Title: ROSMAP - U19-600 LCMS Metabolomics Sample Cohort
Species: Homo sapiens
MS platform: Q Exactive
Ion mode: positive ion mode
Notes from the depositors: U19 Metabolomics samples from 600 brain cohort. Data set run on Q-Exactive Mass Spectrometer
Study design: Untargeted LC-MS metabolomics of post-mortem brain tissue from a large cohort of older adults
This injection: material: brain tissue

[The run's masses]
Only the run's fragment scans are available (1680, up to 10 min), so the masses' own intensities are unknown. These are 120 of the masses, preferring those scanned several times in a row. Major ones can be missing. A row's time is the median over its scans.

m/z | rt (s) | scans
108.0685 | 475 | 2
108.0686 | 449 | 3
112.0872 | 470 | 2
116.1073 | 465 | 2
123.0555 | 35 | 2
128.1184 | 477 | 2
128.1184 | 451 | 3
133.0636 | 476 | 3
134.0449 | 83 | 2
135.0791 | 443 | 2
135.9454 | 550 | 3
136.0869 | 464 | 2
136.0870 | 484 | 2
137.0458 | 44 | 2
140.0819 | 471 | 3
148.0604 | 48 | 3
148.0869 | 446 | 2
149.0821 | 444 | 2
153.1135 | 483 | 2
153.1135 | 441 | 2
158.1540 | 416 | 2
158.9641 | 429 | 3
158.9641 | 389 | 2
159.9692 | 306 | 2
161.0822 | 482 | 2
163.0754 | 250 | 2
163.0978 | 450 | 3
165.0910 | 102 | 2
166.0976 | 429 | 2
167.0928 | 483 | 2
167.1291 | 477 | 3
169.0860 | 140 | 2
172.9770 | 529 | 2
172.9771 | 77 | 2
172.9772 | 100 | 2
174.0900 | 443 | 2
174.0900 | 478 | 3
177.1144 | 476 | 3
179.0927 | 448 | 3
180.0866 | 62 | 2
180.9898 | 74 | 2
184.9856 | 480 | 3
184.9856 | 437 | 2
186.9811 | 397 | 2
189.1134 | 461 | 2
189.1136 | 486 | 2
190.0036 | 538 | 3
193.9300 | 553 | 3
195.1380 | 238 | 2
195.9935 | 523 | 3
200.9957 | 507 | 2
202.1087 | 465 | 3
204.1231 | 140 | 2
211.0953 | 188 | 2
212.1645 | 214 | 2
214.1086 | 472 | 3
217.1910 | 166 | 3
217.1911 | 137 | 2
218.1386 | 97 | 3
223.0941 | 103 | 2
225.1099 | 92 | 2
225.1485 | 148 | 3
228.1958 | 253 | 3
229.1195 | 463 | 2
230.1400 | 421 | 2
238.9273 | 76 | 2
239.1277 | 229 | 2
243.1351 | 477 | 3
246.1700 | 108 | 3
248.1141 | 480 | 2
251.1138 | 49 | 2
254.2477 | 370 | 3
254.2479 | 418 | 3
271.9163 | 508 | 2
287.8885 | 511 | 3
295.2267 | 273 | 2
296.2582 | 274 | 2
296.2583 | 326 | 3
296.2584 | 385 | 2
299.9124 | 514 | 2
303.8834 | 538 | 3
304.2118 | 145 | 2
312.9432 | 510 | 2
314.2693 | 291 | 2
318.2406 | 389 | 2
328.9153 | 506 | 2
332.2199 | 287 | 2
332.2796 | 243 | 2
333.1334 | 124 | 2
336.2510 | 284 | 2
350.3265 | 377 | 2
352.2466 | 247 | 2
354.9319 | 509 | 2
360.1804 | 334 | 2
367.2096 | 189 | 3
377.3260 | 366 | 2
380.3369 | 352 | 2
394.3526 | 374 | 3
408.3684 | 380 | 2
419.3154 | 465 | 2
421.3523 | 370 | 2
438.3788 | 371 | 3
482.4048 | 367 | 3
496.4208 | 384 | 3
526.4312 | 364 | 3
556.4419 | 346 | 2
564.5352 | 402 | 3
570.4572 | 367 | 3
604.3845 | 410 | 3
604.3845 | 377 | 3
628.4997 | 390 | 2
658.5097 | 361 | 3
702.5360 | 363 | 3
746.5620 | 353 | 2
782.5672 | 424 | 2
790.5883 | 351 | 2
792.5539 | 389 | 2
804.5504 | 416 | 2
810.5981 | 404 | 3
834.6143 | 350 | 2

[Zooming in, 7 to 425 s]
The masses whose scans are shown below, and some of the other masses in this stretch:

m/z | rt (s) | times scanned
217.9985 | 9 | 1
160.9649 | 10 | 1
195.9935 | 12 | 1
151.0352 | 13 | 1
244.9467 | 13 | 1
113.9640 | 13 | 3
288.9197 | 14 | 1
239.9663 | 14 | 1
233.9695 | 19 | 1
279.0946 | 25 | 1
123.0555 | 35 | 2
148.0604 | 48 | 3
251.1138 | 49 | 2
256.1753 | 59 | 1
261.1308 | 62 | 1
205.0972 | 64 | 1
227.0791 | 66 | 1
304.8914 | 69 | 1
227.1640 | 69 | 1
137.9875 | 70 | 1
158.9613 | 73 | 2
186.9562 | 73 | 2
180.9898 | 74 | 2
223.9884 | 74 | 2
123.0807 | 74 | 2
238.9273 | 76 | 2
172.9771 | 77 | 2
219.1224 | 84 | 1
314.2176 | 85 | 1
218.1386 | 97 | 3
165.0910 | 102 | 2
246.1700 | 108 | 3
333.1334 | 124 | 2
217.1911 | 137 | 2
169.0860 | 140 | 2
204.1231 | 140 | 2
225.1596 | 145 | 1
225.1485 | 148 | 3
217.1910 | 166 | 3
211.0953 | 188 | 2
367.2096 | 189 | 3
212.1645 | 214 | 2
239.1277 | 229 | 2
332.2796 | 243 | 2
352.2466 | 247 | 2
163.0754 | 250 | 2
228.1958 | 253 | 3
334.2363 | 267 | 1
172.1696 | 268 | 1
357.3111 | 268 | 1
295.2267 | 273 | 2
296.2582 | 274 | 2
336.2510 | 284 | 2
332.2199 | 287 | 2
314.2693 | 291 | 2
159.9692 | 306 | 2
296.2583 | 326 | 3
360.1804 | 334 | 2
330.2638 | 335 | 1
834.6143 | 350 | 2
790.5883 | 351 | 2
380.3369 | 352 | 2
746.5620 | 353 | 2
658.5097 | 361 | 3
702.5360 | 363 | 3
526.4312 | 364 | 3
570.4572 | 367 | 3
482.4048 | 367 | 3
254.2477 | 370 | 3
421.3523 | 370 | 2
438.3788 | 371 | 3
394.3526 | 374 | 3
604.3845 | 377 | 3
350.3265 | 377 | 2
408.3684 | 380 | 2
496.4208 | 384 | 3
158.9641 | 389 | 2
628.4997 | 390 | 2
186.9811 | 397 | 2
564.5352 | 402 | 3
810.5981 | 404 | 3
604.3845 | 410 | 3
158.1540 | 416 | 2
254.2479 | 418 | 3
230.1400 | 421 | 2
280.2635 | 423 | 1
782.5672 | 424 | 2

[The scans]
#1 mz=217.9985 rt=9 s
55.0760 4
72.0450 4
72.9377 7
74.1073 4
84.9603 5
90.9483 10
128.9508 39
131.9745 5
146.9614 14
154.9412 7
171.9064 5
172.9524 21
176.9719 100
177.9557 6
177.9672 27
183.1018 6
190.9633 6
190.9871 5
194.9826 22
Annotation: Reads as inorganic or metal-containing ion.

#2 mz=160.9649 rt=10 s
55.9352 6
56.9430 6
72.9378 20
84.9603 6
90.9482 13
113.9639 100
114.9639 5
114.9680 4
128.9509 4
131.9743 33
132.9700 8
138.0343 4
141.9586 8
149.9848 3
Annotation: Reads as inorganic or metal-containing ion.

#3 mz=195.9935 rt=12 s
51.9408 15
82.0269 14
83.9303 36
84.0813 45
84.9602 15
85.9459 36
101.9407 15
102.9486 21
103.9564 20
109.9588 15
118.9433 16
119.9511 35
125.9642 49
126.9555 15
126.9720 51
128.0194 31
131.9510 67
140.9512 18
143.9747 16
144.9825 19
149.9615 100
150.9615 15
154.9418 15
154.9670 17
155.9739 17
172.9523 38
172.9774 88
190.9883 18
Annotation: Reads as inorganic or metal-containing ion.

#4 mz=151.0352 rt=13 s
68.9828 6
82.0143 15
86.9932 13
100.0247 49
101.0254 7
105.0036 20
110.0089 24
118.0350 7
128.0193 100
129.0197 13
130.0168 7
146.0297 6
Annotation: Likely magnesium adduct ion: MgC5H7N2O2+.

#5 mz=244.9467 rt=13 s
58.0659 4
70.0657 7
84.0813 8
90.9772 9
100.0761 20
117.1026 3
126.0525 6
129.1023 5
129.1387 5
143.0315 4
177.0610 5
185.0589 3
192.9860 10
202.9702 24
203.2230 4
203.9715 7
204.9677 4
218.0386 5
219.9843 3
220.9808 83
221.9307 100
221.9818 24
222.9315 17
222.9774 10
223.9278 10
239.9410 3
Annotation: Reads as inorganic or metal-containing ion.

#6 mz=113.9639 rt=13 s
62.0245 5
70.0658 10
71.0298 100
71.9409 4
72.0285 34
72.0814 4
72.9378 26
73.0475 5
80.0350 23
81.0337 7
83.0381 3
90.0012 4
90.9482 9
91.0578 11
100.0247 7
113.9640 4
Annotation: Likely iron adduct ion: FeC2H4NO+. A better scan would help confirm this.

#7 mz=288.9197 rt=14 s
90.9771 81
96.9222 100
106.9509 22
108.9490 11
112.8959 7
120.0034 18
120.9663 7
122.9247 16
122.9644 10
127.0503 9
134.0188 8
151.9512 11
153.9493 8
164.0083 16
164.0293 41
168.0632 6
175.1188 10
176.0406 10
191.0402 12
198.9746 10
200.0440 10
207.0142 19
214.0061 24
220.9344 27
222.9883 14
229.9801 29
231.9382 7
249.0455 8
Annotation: Reads as inorganic or metal-containing ion.

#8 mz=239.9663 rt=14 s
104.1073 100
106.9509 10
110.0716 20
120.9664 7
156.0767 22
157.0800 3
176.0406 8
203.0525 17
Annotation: Formula: undetermined. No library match.

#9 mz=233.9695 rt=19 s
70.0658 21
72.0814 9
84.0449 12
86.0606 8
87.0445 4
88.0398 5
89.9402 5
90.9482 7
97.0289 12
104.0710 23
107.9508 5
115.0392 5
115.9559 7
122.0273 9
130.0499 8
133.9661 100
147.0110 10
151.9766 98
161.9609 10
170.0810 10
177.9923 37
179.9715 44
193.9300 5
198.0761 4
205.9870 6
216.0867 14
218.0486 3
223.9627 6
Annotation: Formula: undetermined. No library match.

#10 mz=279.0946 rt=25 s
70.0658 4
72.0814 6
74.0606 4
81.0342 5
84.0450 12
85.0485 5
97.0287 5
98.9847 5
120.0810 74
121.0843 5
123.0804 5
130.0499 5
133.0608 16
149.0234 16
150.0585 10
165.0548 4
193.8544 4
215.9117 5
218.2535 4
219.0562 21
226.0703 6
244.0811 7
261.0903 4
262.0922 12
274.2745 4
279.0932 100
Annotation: Small ions: 130.0499 C5H8NO3+, 123.0804 C8H11O+, 120.0810 C8H10N+, 97.0287 C5H5O2+, 84.0450 C4H6NO+, 81.0342 C5H5O+, 74.0606 C3H8NO+, 72.0814 C4H10N+. Often a marker: 120.0810 (phenylalanine immonium), 84.0450 (glutamate or glutamine fragment); isomers are possible. Formula: undetermined. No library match.

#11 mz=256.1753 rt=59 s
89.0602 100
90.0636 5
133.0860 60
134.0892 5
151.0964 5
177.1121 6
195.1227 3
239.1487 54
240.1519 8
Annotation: C10H22O6, seen as [M+NH4]+; assigned to pentaethylene glycol, OCCOCCOCCOCCOCCO.
Possible structures for C10H22O6 [M+NH4]+ (probability): 0.91 pentaethylene glycol, OCCOCCOCCOCCOCCO | 0.09 not listed
Peak assignments: m/z 89.0602 C4H9O2+ (piece *CCOCCO) | m/z 133.0860 C6H13O3+ (piece *CCOCCOCCO) | m/z 151.0964 C6H15O4+ (piece *OCCOCCOCCO) | m/z 177.1121 C8H17O4+ (piece *CCOCCOCCOCCO) | m/z 239.1487 C10H23O6+

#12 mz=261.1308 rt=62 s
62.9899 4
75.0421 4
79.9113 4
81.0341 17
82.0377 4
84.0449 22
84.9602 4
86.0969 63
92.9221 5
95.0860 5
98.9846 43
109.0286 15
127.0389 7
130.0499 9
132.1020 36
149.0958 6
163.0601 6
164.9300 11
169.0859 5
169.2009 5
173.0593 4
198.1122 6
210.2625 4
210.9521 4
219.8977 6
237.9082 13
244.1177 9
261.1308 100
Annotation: Comes out with scan 11, and together they fit one molecule, C10H22O6, as [M+NH4]+ there and [M+Na]+ here. Without that clue: Small ions: 132.1020 C6H14NO2+, 95.0860 C7H11+, 86.0969 C5H12N+, 84.0449 C4H6NO+, 81.0341 C5H5O+. Often a marker: 86.0969 (leucine or isoleucine immonium), 84.0449 (glutamate or glutamine fragment); isomers are possible. Formula: undetermined. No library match.

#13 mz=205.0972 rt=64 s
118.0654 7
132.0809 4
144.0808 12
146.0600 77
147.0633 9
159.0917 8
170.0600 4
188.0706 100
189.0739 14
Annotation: Neutral formula C11H12N2O2 ([M+H]+); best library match Tryptophan, SMILES NC(Cc1c[nH]c2ccccc12)C(=O)O. Ambiguous: O=C(O)CNCc1c[nH]c2ccccc12 fits too.
Peak assignments: m/z 118.0654 C8H8N+ | m/z 132.0809 C9H10N+ | m/z 144.0808 C10H10N+ | m/z 146.0600 C9H8NO+ | m/z 159.0917 C10H11N2+ | m/z 170.0600 C11H8NO+ | m/z 188.0706 C11H10NO2+

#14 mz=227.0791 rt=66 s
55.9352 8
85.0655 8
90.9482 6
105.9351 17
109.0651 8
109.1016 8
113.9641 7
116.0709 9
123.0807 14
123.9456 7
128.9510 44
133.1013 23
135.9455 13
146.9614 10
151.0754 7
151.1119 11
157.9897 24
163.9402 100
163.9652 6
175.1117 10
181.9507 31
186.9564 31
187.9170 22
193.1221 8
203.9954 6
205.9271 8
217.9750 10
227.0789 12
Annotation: Appears at about the same time as scan 13, and the two masses fit one molecule, C11H12N2O2, as [M+H]+ there and [M+Na]+ here. That would make the ion C11H12N2NaO2+.

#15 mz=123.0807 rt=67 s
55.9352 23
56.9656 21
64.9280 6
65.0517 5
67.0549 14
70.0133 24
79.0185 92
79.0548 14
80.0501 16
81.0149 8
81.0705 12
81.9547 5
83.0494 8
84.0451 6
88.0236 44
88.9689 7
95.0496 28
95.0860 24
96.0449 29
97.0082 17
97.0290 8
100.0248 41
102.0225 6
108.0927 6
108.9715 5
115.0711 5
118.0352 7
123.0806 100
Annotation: Likely formula C8H10O ([M+H]+, ion C8H11O+).

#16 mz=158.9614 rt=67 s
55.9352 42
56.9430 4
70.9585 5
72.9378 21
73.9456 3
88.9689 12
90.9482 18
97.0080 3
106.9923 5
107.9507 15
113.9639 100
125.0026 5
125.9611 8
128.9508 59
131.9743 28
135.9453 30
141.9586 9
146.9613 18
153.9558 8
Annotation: Reads as salt cluster ion.

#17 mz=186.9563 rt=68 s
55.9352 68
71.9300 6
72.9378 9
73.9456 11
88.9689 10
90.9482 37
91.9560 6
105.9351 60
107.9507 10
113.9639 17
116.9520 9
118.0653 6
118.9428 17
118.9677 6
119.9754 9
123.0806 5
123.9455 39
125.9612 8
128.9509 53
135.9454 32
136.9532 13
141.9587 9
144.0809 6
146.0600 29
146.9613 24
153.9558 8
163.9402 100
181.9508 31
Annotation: Reads as inorganic or metal-containing ion.

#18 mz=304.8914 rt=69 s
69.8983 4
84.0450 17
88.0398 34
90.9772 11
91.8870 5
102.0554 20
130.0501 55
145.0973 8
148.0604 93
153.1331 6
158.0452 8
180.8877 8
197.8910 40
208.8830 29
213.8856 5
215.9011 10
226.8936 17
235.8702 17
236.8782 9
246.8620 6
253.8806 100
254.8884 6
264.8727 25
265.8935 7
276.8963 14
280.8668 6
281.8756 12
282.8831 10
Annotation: Reads as inorganic or metal-containing ion.

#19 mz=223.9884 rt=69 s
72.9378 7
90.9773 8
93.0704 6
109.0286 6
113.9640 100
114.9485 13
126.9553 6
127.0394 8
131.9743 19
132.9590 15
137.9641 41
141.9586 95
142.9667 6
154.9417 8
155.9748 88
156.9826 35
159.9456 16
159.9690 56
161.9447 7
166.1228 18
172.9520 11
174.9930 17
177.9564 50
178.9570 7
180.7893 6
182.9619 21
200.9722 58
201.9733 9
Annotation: Reads as inorganic or metal-containing ion.

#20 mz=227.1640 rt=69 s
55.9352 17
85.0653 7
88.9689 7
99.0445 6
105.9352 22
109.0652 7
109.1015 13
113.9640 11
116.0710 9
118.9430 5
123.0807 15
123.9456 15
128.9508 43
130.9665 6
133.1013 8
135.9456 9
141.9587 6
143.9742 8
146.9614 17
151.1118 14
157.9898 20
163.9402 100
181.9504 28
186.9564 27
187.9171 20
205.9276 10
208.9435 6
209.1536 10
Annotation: Likely formula C13H22O3 ([M+H]+, ion C13H23O3+). Much of the strong signal is not assigned to this ion.

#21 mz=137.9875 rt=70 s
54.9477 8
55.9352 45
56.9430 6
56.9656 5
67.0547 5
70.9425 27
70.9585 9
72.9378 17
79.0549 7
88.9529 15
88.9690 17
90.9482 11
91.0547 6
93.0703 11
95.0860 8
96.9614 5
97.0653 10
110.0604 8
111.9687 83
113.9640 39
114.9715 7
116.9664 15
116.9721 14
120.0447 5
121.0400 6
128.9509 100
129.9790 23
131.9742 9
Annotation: Reads as inorganic or metal-containing ion.

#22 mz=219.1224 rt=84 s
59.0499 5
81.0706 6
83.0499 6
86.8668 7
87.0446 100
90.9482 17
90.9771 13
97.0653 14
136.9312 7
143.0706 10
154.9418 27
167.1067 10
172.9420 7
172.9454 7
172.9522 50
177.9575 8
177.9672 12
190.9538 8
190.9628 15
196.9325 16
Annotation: Best ion formula, uncertain: C10H19O5+. The call may need more than this one scan. Much of the strong signal is not assigned to this ion.

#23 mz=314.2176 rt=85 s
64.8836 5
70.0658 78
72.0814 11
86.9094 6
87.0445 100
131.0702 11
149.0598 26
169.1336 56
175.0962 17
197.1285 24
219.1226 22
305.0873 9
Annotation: Small ions: 169.1336 C9H17N2O+, 87.0445 C4H7O2+, 72.0814 C4H10N+. Formula: undetermined. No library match.

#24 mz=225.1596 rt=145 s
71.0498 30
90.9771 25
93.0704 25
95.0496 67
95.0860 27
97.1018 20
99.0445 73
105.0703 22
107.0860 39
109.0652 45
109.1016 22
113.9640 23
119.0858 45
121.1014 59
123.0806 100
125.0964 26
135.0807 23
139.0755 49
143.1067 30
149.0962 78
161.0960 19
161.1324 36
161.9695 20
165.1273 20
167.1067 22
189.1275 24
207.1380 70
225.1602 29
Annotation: Best ion formula, uncertain: C12H21N2O2+.
Peak assignments: m/z 71.0498 C4H7O+ | m/z 93.0704 C7H9+ | m/z 95.0496 C6H7O+ | m/z 95.0860 C7H11+ | m/z 97.1018 C7H13+ | m/z 99.0445 C5H7O2+ | m/z 105.0703 C8H9+ | m/z 107.0860 C8H11+ | m/z 109.0652 C7H9O+ | m/z 109.1016 C8H13+ | m/z 119.0858 C9H11+ | m/z 121.1014 C9H13+ | m/z 123.0806 C8H11O+ | m/z 125.0964 C8H13O+ | m/z 135.0807 C9H11O+ | m/z 139.0755 C8H11O2+ | m/z 143.1067 C8H15O2+ | m/z 149.0962 C10H13O+ | m/z 161.0960 C11H13O+ | m/z 165.1273 C11H17O+ | m/z 167.1067 C10H15O2+ | m/z 225.1602 C12H21N2O2+ (precursor)

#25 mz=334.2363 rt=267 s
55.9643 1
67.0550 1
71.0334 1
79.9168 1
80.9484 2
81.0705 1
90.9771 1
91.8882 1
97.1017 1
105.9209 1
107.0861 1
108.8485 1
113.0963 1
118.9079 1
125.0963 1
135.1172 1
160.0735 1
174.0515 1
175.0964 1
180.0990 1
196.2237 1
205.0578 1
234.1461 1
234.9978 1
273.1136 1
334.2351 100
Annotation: Best ion formula, uncertain: C18H33NNaO3+. A better scan would help confirm this.

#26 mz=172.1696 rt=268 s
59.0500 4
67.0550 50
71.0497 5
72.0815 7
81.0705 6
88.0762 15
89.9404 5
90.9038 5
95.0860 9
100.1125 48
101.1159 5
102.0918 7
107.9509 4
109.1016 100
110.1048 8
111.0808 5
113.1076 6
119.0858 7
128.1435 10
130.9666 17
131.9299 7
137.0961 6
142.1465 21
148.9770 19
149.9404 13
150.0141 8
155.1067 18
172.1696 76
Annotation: Likely formula C10H21NO ([M+H]+, ion C10H22NO+).
Peak assignments: m/z 59.0500 C3H7O+ | m/z 67.0550 C5H7+ | m/z 71.0497 C4H7O+ | m/z 72.0815 C4H10N+ | m/z 81.0705 C6H9+ | m/z 88.0762 C4H10NO+ | m/z 95.0860 C7H11+ | m/z 100.1125 C6H14N+ | m/z 102.0918 C5H12NO+ | m/z 109.1016 C8H13+ | m/z 128.1435 C8H18N+ | m/z 172.1696 C10H22NO+ (precursor)

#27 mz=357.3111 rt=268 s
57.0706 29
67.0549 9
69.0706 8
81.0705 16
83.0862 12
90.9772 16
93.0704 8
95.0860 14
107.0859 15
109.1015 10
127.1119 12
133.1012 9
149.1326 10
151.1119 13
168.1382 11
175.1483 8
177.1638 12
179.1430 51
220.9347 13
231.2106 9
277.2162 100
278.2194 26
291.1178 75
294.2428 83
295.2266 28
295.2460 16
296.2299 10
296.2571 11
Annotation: Best ion formula, uncertain: C20H41N2O3+. This ion alone may not settle the call.

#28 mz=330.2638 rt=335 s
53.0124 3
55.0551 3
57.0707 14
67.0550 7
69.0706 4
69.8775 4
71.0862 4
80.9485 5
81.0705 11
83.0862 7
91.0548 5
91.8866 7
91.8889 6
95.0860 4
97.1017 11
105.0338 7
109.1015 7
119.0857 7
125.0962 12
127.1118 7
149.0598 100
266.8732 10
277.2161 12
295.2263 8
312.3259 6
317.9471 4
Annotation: Likely formula C18H32O4 ([M+NH4]+, ion C18H36NO4+).
Peak assignments: m/z 57.0707 C4H9+ | m/z 67.0550 C5H7+ | m/z 69.0706 C5H9+ | m/z 71.0862 C5H11+ | m/z 81.0705 C6H9+ | m/z 83.0862 C6H11+ | m/z 91.0548 C7H7+ | m/z 95.0860 C7H11+ | m/z 97.1017 C7H13+ | m/z 105.0338 C7H5O+ | m/z 109.1015 C8H13+ | m/z 119.0857 C9H11+ | m/z 125.0962 C8H13O+ | m/z 127.1118 C8H15O+ | m/z 149.0598 C9H9O2+ | m/z 277.2161 C18H29O2+

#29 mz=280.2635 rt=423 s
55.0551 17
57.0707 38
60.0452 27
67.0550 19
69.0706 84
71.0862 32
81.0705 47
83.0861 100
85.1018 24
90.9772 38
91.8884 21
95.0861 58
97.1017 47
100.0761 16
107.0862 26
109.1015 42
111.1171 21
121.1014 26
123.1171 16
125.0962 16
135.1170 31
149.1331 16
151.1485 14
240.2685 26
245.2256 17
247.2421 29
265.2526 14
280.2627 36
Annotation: Tentatively the lipid FA 18:2 amide (C18H33NO, [M+H]+).
Peak assignments: m/z 55.0551 C4H7+ | m/z 57.0707 C4H9+ | m/z 60.0452 C2H6NO+ | m/z 67.0550 C5H7+ | m/z 69.0706 C5H9+ | m/z 71.0862 C5H11+ | m/z 81.0705 C6H9+ | m/z 83.0861 C6H11+ | m/z 85.1018 C6H13+ | m/z 95.0861 C7H11+ | m/z 97.1017 C7H13+ | m/z 100.0761 C5H10NO+ | m/z 107.0862 C8H11+ | m/z 109.1015 C8H13+ | m/z 111.1171 C8H15+ | m/z 121.1014 C9H13+ | m/z 123.1171 C9H15+ | m/z 125.0962 C8H13O+ | m/z 135.1170 C10H15+ | m/z 149.1331 C11H17+ | m/z 151.1485 C11H19+ | m/z 280.2627 C18H34NO+ (precursor)

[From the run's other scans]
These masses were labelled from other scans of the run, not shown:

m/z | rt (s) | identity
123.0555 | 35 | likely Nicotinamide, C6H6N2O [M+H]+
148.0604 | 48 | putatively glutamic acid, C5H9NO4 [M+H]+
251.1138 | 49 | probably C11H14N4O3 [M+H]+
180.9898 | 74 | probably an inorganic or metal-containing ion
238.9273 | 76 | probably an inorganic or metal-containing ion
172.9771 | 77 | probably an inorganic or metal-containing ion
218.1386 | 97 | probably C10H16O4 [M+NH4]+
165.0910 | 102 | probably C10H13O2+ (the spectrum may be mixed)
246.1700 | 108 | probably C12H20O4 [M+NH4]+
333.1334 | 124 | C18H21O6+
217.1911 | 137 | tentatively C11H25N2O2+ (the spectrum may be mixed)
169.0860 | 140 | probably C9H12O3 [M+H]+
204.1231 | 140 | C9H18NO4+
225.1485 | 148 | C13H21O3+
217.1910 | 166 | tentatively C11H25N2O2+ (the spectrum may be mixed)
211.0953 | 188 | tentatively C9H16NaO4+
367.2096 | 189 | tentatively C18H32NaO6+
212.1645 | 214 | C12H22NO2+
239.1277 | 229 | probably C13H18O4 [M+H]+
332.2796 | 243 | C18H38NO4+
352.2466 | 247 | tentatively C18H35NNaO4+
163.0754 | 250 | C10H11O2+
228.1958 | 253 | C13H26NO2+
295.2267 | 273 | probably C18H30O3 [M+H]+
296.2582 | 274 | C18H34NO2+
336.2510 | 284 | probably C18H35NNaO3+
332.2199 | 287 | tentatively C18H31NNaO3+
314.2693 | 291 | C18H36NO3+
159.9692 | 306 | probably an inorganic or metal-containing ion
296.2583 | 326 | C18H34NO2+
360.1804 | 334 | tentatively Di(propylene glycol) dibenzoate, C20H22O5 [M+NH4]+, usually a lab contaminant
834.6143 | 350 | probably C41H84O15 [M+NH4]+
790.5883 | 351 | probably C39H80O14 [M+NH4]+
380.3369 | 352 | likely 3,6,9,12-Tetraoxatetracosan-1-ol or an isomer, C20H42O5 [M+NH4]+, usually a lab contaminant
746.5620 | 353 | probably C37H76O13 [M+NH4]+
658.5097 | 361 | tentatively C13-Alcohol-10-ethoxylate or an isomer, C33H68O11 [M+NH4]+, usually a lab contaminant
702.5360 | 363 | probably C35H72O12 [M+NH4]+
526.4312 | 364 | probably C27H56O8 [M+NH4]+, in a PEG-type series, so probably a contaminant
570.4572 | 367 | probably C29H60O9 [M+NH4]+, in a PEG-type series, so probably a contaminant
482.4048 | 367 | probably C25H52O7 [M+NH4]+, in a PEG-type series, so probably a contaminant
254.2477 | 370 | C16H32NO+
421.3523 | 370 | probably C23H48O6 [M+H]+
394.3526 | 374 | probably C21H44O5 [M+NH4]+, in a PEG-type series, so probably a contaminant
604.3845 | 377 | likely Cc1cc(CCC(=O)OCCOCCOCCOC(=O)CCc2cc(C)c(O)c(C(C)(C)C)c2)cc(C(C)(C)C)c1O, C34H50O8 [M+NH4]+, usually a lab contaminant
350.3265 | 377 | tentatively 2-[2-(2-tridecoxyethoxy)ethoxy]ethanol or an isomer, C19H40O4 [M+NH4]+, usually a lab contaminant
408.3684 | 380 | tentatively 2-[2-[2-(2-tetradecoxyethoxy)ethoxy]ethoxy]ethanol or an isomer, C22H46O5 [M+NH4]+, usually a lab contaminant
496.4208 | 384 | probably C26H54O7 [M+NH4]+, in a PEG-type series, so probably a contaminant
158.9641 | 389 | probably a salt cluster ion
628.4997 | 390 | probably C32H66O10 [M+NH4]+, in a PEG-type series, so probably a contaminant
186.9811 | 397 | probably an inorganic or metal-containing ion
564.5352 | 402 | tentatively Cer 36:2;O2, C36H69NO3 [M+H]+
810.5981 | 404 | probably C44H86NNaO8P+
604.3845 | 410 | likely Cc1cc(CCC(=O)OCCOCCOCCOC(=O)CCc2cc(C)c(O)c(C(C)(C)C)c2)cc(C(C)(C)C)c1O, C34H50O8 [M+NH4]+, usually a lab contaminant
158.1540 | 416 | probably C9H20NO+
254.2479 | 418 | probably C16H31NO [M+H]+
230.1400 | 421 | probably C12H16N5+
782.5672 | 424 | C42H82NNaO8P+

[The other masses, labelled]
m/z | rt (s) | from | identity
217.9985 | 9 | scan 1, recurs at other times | probably an inorganic or metal-containing ion (perhaps background, or a peak's tail)
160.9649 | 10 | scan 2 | probably an inorganic or metal-containing ion
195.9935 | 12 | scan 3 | probably an inorganic or metal-containing ion
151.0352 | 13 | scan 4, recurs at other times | probably a magnesium adduct ion (perhaps background, or a peak's tail)
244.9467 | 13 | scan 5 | probably an inorganic or metal-containing ion
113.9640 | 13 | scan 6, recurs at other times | probably an iron adduct ion (perhaps background, or a peak's tail)
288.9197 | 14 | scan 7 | probably an inorganic or metal-containing ion
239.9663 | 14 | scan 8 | unassigned
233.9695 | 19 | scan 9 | unassigned
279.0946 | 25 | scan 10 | unassigned
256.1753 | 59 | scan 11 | pentaethylene glycol, C10H22O6 [M+NH4]+, usually a lab contaminant
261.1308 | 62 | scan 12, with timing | probably [M+Na]+ of the molecule that gives 256.1753 (pentaethylene glycol), usually a lab contaminant
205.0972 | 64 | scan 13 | putatively Tryptophan or an isomer, C11H12N2O2 [M+H]+
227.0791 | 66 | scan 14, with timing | probably [M+Na]+ of the molecule that gives 205.0972 (putatively Tryptophan or an isomer)
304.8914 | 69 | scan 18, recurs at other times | probably an inorganic or metal-containing ion (perhaps background, or a peak's tail)
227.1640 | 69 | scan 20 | probably C13H22O3 [M+H]+ (the spectrum may be mixed)
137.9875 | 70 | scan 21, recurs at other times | probably an inorganic or metal-containing ion (perhaps background, or a peak's tail)
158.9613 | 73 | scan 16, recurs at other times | probably a salt cluster ion (perhaps background, or a peak's tail)
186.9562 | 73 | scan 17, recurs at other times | probably an inorganic or metal-containing ion (perhaps background, or a peak's tail)
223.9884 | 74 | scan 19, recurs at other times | probably an inorganic or metal-containing ion (perhaps background, or a peak's tail)
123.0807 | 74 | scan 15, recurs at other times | probably C8H10O [M+H]+ (perhaps background, or a peak's tail)
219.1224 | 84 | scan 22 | tentatively C10H19O5+ (the spectrum may be mixed)
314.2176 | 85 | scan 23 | unassigned
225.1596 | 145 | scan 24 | tentatively C12H21N2O2+
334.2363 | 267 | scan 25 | tentatively C18H33NNaO3+
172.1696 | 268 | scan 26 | probably C10H21NO [M+H]+
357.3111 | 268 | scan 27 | tentatively C20H41N2O3+
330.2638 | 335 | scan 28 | probably C18H32O4 [M+NH4]+
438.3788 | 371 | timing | probably [M+NH4]+ of the molecule that gives 421.3523 (C23H48O6)
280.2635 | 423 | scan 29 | tentatively FA 18:2 amide, C18H33NO [M+H]+

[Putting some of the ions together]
- At 59 s, 2 masses probably come from one molecule, pentaethylene glycol (C10H22O6), usually a lab contaminant: 256.1753 [M+NH4]+ and 261.1308 [M+Na]+.
- At 64 s, 2 masses probably come from one molecule, putatively Tryptophan or an isomer (C11H12N2O2): 205.0972 [M+H]+ and 227.0791 [M+Na]+.
- At 370 s, 2 masses probably come from one molecule, C23H48O6: 421.3523 [M+H]+ and 438.3788 [M+NH4]+.